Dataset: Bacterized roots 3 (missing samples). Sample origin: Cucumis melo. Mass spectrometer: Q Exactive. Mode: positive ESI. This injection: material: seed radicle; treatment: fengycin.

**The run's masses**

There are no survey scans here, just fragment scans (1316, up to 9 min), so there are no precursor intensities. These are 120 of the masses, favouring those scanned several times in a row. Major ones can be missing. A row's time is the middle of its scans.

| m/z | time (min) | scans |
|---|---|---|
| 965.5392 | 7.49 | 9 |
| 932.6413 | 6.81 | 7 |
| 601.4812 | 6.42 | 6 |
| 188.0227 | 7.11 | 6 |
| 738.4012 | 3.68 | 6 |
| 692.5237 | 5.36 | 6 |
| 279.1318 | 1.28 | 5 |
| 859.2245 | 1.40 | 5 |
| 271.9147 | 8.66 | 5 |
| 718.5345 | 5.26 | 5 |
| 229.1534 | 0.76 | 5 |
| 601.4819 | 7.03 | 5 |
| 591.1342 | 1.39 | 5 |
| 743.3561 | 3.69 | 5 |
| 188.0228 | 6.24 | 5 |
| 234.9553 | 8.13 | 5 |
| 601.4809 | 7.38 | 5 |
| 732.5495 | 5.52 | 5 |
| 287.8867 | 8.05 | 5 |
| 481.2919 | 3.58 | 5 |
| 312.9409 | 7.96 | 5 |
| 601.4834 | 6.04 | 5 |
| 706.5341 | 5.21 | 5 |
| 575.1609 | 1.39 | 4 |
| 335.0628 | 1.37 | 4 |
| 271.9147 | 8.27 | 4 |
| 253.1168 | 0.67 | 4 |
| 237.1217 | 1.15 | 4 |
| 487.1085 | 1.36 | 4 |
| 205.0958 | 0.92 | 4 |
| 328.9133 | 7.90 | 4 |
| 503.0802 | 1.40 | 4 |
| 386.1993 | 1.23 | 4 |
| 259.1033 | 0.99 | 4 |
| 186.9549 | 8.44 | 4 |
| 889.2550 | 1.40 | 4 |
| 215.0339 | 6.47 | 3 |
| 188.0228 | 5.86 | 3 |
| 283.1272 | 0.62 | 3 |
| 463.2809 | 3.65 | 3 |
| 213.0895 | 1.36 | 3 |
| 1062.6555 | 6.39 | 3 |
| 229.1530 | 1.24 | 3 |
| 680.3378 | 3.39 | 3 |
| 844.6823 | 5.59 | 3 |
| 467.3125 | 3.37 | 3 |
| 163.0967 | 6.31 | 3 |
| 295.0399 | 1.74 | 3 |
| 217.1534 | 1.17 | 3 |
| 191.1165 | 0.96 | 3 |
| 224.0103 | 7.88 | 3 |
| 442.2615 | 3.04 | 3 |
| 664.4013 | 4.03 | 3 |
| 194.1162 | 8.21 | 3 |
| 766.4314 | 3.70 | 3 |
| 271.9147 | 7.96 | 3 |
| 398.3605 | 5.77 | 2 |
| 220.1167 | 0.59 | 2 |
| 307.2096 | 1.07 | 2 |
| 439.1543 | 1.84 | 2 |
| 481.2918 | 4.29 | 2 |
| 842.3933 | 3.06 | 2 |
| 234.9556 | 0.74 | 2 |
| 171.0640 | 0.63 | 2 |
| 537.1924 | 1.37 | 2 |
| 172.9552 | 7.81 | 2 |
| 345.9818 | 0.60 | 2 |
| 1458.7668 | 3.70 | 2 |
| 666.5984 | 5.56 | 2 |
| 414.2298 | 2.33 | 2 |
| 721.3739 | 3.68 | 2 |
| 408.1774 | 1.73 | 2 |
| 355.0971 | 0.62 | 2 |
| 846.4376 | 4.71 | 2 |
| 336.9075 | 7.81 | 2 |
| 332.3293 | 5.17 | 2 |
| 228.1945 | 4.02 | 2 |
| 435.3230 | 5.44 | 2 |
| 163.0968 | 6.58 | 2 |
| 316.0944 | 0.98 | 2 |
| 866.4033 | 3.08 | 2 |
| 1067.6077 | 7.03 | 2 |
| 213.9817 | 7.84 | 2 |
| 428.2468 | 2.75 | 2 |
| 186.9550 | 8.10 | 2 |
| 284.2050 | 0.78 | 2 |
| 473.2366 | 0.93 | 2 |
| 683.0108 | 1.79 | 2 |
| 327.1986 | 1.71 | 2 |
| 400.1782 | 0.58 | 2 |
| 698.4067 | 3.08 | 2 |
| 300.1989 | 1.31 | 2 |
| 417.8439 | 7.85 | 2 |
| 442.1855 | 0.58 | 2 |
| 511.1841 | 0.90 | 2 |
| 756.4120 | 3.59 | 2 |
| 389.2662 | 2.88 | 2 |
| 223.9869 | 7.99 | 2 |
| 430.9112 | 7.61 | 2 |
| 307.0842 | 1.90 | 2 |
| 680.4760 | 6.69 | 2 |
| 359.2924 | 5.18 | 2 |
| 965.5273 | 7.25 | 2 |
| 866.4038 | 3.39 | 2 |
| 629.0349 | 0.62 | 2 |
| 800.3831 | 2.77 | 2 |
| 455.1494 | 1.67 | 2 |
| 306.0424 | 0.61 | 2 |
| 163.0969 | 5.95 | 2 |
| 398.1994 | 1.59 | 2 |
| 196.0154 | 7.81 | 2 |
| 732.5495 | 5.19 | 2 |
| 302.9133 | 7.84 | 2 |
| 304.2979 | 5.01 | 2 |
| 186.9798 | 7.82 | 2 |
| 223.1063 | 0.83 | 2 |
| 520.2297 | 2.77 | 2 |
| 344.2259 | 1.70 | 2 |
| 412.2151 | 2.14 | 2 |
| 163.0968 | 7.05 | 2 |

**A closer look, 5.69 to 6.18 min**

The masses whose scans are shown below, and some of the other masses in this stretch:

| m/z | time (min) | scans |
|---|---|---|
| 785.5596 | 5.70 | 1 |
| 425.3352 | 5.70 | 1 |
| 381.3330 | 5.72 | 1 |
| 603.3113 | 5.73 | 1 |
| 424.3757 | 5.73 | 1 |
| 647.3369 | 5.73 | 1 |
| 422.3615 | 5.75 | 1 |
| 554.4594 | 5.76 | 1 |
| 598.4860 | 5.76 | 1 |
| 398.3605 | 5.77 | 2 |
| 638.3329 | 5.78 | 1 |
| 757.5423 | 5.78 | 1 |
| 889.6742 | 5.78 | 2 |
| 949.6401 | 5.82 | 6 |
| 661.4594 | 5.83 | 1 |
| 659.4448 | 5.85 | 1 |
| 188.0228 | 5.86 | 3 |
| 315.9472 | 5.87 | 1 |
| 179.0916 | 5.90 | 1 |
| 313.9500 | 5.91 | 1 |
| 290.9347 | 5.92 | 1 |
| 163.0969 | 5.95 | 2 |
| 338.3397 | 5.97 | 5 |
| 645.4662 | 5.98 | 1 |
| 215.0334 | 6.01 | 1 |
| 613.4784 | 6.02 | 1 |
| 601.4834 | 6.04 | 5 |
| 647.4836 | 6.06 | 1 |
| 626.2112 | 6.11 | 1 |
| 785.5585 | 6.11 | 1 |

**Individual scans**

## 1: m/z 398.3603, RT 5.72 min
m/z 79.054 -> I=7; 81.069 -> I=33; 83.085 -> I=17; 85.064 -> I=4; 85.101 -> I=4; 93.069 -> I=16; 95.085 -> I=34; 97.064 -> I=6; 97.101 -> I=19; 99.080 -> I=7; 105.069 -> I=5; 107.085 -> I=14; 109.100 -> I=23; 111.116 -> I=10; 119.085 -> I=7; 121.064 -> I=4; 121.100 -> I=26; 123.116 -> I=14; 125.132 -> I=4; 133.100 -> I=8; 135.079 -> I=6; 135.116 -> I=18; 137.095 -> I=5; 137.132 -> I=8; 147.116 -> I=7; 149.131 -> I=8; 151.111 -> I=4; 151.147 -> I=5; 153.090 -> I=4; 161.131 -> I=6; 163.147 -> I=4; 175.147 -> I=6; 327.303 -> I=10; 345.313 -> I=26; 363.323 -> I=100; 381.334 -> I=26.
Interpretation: Ion formula C24H48NO3+; adduct and structure open. (p = 1.00).
Peaks: 79.054: C6H7+ | 81.069: C6H9+ | 83.085: C6H11+ | 85.064: C5H9O+ | 85.101: C6H13+ | 93.069: C7H9+ | 95.085: C7H11+ | 97.064: C6H9O+ | 97.101: C7H13+ | 99.080: C6H11O+ | 105.069: C8H9+ | 107.085: C8H11+ | 109.100: C8H13+ | 111.116: C8H15+ | 119.085: C9H11+ | 121.064: C8H9O+ | 121.100: C9H13+ | 123.116: C9H15+ | 125.132: C9H17+ | 133.100: C10H13+ | 135.079: C9H11O+ | 135.116: C10H15+ | 137.095: C9H13O+ | 137.132: C10H17+ | 147.116: C11H15+ | 149.131: C11H17+ | 151.111: C10H15O+ | 151.147: C11H19+ | 153.090: C9H13O2+ | 161.131: C12H17+ | 163.147: C12H19+ | 175.147: C13H19+ | 327.303: C24H39+ | 345.313: C24H41O+ loss of 2 H2O + NH3 | 363.323: C24H43O2+ loss of H2O + NH3 | 381.334: C24H45O3+ loss of NH3

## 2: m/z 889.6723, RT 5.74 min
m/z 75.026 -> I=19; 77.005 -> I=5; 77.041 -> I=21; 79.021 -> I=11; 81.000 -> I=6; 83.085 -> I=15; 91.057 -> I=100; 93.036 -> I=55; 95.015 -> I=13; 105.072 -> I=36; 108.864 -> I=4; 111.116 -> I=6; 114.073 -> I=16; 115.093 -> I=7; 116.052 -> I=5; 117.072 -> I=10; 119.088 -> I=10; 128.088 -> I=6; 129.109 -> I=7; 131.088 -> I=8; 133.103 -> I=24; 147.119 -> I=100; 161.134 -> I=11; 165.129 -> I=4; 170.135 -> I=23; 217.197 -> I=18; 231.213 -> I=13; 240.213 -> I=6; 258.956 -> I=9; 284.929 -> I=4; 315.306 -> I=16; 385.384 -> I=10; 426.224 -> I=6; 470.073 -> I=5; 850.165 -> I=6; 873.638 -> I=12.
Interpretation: Low-mass fragments fit 111.116 C8H15+, 83.085 C6H11+.

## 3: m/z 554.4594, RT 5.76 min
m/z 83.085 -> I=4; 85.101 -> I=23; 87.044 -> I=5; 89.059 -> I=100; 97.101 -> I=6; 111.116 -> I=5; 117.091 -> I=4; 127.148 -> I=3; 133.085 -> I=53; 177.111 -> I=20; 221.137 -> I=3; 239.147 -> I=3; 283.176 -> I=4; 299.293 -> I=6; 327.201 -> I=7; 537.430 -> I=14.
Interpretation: C29H64NO8+; most likely C29H60O8 as [M+NH4]+. No structure assigned. (p = 0.99).
Peaks: 85.101: C6H13+ | 87.044: C4H7O2+ | 97.101: C7H13+ | 111.116: C8H15+ | 299.293: C19H39O2+ | 537.430: C29H61O8+ loss of NH3
Structure candidates for C29H60O8 [M+NH4]+, most likely first: CCCCCCCCCCCCCCCOCCOCCOCCOCCOCCOCCOCCO, p=48% | other, p=52%

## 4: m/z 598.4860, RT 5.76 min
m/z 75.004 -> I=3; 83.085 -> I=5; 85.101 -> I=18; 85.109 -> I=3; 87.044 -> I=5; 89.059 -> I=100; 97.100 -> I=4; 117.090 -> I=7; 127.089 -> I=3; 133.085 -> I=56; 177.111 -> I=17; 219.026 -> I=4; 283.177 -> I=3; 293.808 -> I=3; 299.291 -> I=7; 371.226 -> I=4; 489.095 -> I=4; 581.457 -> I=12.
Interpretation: [M+NH4]+ of C31H64O9; a weak lead is CCCCCCCCCCCCCCCOCCOCCOCCOCCOCCOCCOCCOCCO or something close to it. (p = 0.68). Likely class: Organooxygen compounds.
Peaks: 83.085: C6H11+ | 85.101: C6H13+ | 87.044: C4H7O2+ | 117.090: C6H13O2+ | 299.291: C19H39O2+ | 371.226: C16H35O9+ | 581.457: C31H65O9+ loss of NH3

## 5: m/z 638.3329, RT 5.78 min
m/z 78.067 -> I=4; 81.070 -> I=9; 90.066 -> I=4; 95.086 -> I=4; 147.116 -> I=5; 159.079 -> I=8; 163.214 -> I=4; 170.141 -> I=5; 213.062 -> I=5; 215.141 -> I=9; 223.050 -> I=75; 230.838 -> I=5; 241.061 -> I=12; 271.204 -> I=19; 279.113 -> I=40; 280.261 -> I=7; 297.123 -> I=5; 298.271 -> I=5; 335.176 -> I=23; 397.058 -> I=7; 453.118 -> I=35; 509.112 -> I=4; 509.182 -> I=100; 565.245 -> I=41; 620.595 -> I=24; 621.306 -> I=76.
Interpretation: Tentatively CC(C)(C)c1ccc(OP2OCC3(CO2)COP(=O)(Oc2ccc(C(C)(C)C)cc2C(C)(C)C)OC3)c(C(C)(C)C)c1 (C33H50O7P2, [M+NH4]+). (p = 0.52).
Peaks: 81.070: C6H9+ | 95.086: C7H11+ | 147.116: C11H15+ | 159.079: C11H11O+ | 215.141: C15H19O+ | 223.050: C11H12O3P+ | 241.061: C11H14O4P+ | 271.204: C19H27O+ | 279.113: C15H20O3P+ | 280.261: C18H34NO+ | 297.123: C15H22O4P+ | 298.271: C18H36NO2+ | 397.058: C17H19O7P2+ | 453.118: C21H27O7P2+ loss of C12H27N | 509.182: C25H35O7P2+ loss of C8H19N | 565.245: C29H43O7P2+ loss of C4H11N | 621.306: C33H51O7P2+ loss of NH3
Structure candidates for C33H50O7P2 [M+NH4]+, most likely first: CC(C)(C)c1ccc(OP2OCC3(CO2)COP(=O)(Oc2ccc(C(C)(C)C)cc2C(C)(C)C)OC3)c(C(C)(C)C)c1, p=52% | other, p=48%

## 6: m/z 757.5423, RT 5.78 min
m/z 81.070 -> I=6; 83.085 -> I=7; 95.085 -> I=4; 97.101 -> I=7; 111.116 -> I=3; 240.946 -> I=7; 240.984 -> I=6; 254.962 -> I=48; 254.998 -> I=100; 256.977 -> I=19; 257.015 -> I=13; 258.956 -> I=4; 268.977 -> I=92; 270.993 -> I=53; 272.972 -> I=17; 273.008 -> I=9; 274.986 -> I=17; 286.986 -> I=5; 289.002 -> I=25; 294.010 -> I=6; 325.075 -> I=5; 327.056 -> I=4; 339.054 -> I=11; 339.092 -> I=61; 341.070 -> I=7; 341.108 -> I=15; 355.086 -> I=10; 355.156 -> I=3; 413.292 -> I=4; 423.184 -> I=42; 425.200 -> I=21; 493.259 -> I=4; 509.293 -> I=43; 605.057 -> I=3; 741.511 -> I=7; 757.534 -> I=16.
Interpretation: Low-mass fragments fit 97.101 C7H13+, 83.085 C6H11+, 81.070 C6H9+.

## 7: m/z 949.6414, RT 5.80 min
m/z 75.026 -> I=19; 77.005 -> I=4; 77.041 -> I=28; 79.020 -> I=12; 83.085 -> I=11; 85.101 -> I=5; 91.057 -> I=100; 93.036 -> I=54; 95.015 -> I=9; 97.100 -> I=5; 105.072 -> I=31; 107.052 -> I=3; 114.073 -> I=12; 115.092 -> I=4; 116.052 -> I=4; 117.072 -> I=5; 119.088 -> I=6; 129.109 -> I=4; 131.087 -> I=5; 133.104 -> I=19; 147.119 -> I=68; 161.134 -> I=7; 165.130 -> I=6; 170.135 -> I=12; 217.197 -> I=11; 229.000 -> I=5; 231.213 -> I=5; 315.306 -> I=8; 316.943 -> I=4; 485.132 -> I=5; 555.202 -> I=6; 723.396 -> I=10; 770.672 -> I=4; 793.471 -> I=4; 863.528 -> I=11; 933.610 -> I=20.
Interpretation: Low-mass fragments fit 97.100 C7H13+, 85.101 C6H13+, 83.085 C6H11+.

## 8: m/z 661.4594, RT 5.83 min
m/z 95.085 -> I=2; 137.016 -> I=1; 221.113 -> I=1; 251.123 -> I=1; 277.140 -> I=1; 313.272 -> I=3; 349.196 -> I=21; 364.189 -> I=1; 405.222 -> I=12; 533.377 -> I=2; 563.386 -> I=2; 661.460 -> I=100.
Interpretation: C37H66NaO8+; most likely C37H66O8 as [M+Na]+. No structure assigned. (p = 0.95).
Peaks: 95.085: C7H11+ | 221.113: C11H18NaO3+ | 277.140: C14H22NaO4+ | 313.272: C19H37O3+ | 349.196: C18H30NaO5+ | 405.222: C21H34NaO6+ | 533.377: C30H54NaO6+ loss of C7H12O2 | 563.386: C31H56NaO7+ loss of C6H10O | 661.460: precursor
Structure candidates for C37H66O8 [M+Na]+, most likely first: CCCCCCCCCCCCCCCC(=O)OCC(O)COC(=O)CC=CCC1C(O)CC(O)C1C=CC(O)CCCCC, p=17% | CCCCCC(O)C=CC1C(O)CC(O)C1CC=CCC(=O)OCC(O)COC(=O)CCCCCCCCCCCCC(C)C, p=15% | other, p=68%

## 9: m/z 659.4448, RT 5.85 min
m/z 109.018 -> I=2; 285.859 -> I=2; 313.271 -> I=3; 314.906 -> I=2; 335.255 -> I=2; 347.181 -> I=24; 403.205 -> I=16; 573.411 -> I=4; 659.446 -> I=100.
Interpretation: C37H64NaO8+; most likely C37H64O8 as [M+Na]+. No structure assigned. (p = 0.71).
Peaks: 313.271: C19H37O3+ | 347.181: C18H28NaO5+ | 403.205: C21H32NaO6+ | 659.446: precursor

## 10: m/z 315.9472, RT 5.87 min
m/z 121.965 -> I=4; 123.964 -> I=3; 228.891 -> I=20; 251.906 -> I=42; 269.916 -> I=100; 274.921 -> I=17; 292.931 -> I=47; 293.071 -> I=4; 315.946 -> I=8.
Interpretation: Likely inorganic or metal-containing ion. (p = 0.80)

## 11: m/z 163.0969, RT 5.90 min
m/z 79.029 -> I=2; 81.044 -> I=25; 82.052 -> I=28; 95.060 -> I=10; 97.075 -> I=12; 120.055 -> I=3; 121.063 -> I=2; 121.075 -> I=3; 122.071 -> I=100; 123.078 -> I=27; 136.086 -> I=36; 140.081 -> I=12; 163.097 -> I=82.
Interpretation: Ion formula C8H11N4+; adduct and structure open. (p = 1.00).
Peaks: 81.044: C4H5N2+ loss of C4H6N2 | 95.060: C5H7N2+ loss of C3H4N2 | 97.075: C5H9N2+ loss of C3H2N2 | 122.071: C6H8N3+ loss of C2H3N | 123.078: C6H9N3+• | 136.086: C7H10N3+ loss of HCN | 163.097: precursor

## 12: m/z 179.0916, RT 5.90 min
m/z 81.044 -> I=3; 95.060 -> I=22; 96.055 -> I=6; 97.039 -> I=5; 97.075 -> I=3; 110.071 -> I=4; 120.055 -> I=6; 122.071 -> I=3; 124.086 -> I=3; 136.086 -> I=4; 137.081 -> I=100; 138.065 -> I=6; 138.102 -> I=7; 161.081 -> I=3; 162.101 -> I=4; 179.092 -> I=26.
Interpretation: Ion formula C8H11N4O+; adduct and structure open. (p = 1.00).
Peaks: 95.060: C5H7N2+ loss of C3H4N2O | 96.055: C4H6N3+ loss of C4H5NO | 97.039: C4H5N2O+ loss of C4H6N2 | 120.055: C6H6N3+ loss of C2H5NO | 136.086: C7H10N3+ loss of HNCO | 137.081: C6H9N4+ loss of C2H2O | 138.065: C6H8N3O+ loss of C2H3N | 179.092: precursor

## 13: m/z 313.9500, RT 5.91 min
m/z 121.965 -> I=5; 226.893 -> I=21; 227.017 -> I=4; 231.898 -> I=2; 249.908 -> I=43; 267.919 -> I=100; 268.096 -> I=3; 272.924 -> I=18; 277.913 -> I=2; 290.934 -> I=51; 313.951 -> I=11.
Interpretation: Likely inorganic or metal-containing ion. (p = 0.80)

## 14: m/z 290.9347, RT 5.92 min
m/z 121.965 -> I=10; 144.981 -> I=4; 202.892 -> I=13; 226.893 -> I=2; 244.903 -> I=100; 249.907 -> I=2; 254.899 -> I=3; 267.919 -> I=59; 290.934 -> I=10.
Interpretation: Likely inorganic or metal-containing ion. (p = 0.80)

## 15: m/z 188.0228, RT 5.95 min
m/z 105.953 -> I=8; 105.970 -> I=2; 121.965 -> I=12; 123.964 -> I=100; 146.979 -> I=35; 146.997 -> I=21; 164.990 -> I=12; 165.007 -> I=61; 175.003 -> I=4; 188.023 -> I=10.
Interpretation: Likely iron adduct ion: FeC5H12N2O2+. (p = 0.81)

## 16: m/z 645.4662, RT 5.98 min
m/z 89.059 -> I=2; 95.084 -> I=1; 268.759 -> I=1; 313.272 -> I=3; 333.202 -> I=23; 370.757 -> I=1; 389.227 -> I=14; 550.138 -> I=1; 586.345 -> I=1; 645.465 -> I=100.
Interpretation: Ion formula probably C37H66NaO7+. (p = 0.56).
Peaks: 95.084: C7H11+ | 313.272: C19H37O3+ | 333.202: C18H30NaO4+ | 389.227: C21H34NaO5+ | 645.465: precursor

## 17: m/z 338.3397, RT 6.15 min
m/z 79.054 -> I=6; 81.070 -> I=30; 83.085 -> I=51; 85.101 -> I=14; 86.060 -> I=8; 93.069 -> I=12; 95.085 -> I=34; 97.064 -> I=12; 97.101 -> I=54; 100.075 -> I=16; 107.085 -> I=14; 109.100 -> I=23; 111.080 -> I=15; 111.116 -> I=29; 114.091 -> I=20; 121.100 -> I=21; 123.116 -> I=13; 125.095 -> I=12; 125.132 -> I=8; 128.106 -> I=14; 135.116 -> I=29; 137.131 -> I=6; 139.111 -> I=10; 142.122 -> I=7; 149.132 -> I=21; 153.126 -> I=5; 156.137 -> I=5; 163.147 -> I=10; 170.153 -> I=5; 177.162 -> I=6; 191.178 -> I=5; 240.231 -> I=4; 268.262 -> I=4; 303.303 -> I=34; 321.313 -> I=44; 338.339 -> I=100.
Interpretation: C22H44NO+; most likely C22H43NO as [M+H]+. No structure assigned. (p = 0.98). Likely class: Fatty Acyls.
Peaks: 79.054: C6H7+ | 81.070: C6H9+ | 83.085: C6H11+ | 85.101: C6H13+ | 86.060: C4H8NO+ | 93.069: C7H9+ | 95.085: C7H11+ | 97.064: C6H9O+ | 97.101: C7H13+ | 100.075: C5H10NO+ | 107.085: C8H11+ | 109.100: C8H13+ | 111.080: C7H11O+ | 111.116: C8H15+ | 114.091: C6H12NO+ | 121.100: C9H13+ | 123.116: C9H15+ | 125.095: C8H13O+ | 125.132: C9H17+ | 128.106: C7H14NO+ | 135.116: C10H15+ | 137.131: C10H17+ | 139.111: C9H15O+ loss of C13H29N | 142.122: C8H16NO+ loss of C14H28 | 149.132: C11H17+ | 153.126: C10H17O+ loss of C12H27N | 156.137: C9H18NO+ loss of C13H26 | 163.147: C12H19+ | 170.153: C10H20NO+ loss of C12H24 | 177.162: C13H21+ | 240.231: C15H30NO+ loss of C7H14 | 268.262: C17H34NO+ loss of C5H10 | 303.303: C22H39+ loss of H2O + NH3 | 321.313: C22H41O+ loss of NH3 | 338.339: precursor

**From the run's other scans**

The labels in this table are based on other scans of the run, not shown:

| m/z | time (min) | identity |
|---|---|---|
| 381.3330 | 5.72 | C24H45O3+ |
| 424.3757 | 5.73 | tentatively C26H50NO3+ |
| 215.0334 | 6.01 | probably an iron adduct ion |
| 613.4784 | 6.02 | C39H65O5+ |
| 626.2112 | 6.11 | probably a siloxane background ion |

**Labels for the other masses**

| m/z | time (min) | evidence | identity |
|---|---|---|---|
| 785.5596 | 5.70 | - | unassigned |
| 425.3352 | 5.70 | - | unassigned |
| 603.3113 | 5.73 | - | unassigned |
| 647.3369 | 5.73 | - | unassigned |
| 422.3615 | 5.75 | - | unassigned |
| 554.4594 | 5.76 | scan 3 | probably C29H60O8 [M+NH4]+ |
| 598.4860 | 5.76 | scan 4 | tentatively CCCCCCCCCCCCCCCOCCOCCOCCOCCOCCOCCOCCOCCO or an isomer, C31H64O9 [M+NH4]+, usually a lab contaminant |
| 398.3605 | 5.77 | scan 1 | C24H48NO3+ |
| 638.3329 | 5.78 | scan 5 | tentatively CC(C)(C)c1ccc(OP2OCC3(CO2)COP(=O)(Oc2ccc(C(C)(C)C)cc2C(C)(C)C)OC3)c(C(C)(C)C)c1, C33H50O7P2 [M+NH4]+, usually a lab contaminant |
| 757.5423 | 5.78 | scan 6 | unassigned |
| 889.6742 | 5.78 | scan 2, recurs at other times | unassigned (perhaps background, or a peak's tail) |
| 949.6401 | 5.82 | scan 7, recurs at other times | unassigned (perhaps background, or a peak's tail) |
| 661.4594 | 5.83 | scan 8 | probably C37H66O8 [M+Na]+ |
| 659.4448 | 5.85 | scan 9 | probably C37H64O8 [M+Na]+ |
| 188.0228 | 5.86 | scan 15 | probably an iron adduct ion |
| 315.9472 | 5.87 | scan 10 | probably an inorganic or metal-containing ion |
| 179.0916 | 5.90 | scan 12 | C8H11N4O+ |
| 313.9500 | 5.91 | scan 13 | probably an inorganic or metal-containing ion |
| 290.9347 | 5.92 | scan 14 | probably an inorganic or metal-containing ion |
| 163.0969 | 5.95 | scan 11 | C8H11N4+ |
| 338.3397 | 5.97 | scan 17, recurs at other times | probably C22H43NO [M+H]+ (perhaps background, or a peak's tail) |
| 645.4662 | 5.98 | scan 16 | tentatively C37H66NaO7+ |
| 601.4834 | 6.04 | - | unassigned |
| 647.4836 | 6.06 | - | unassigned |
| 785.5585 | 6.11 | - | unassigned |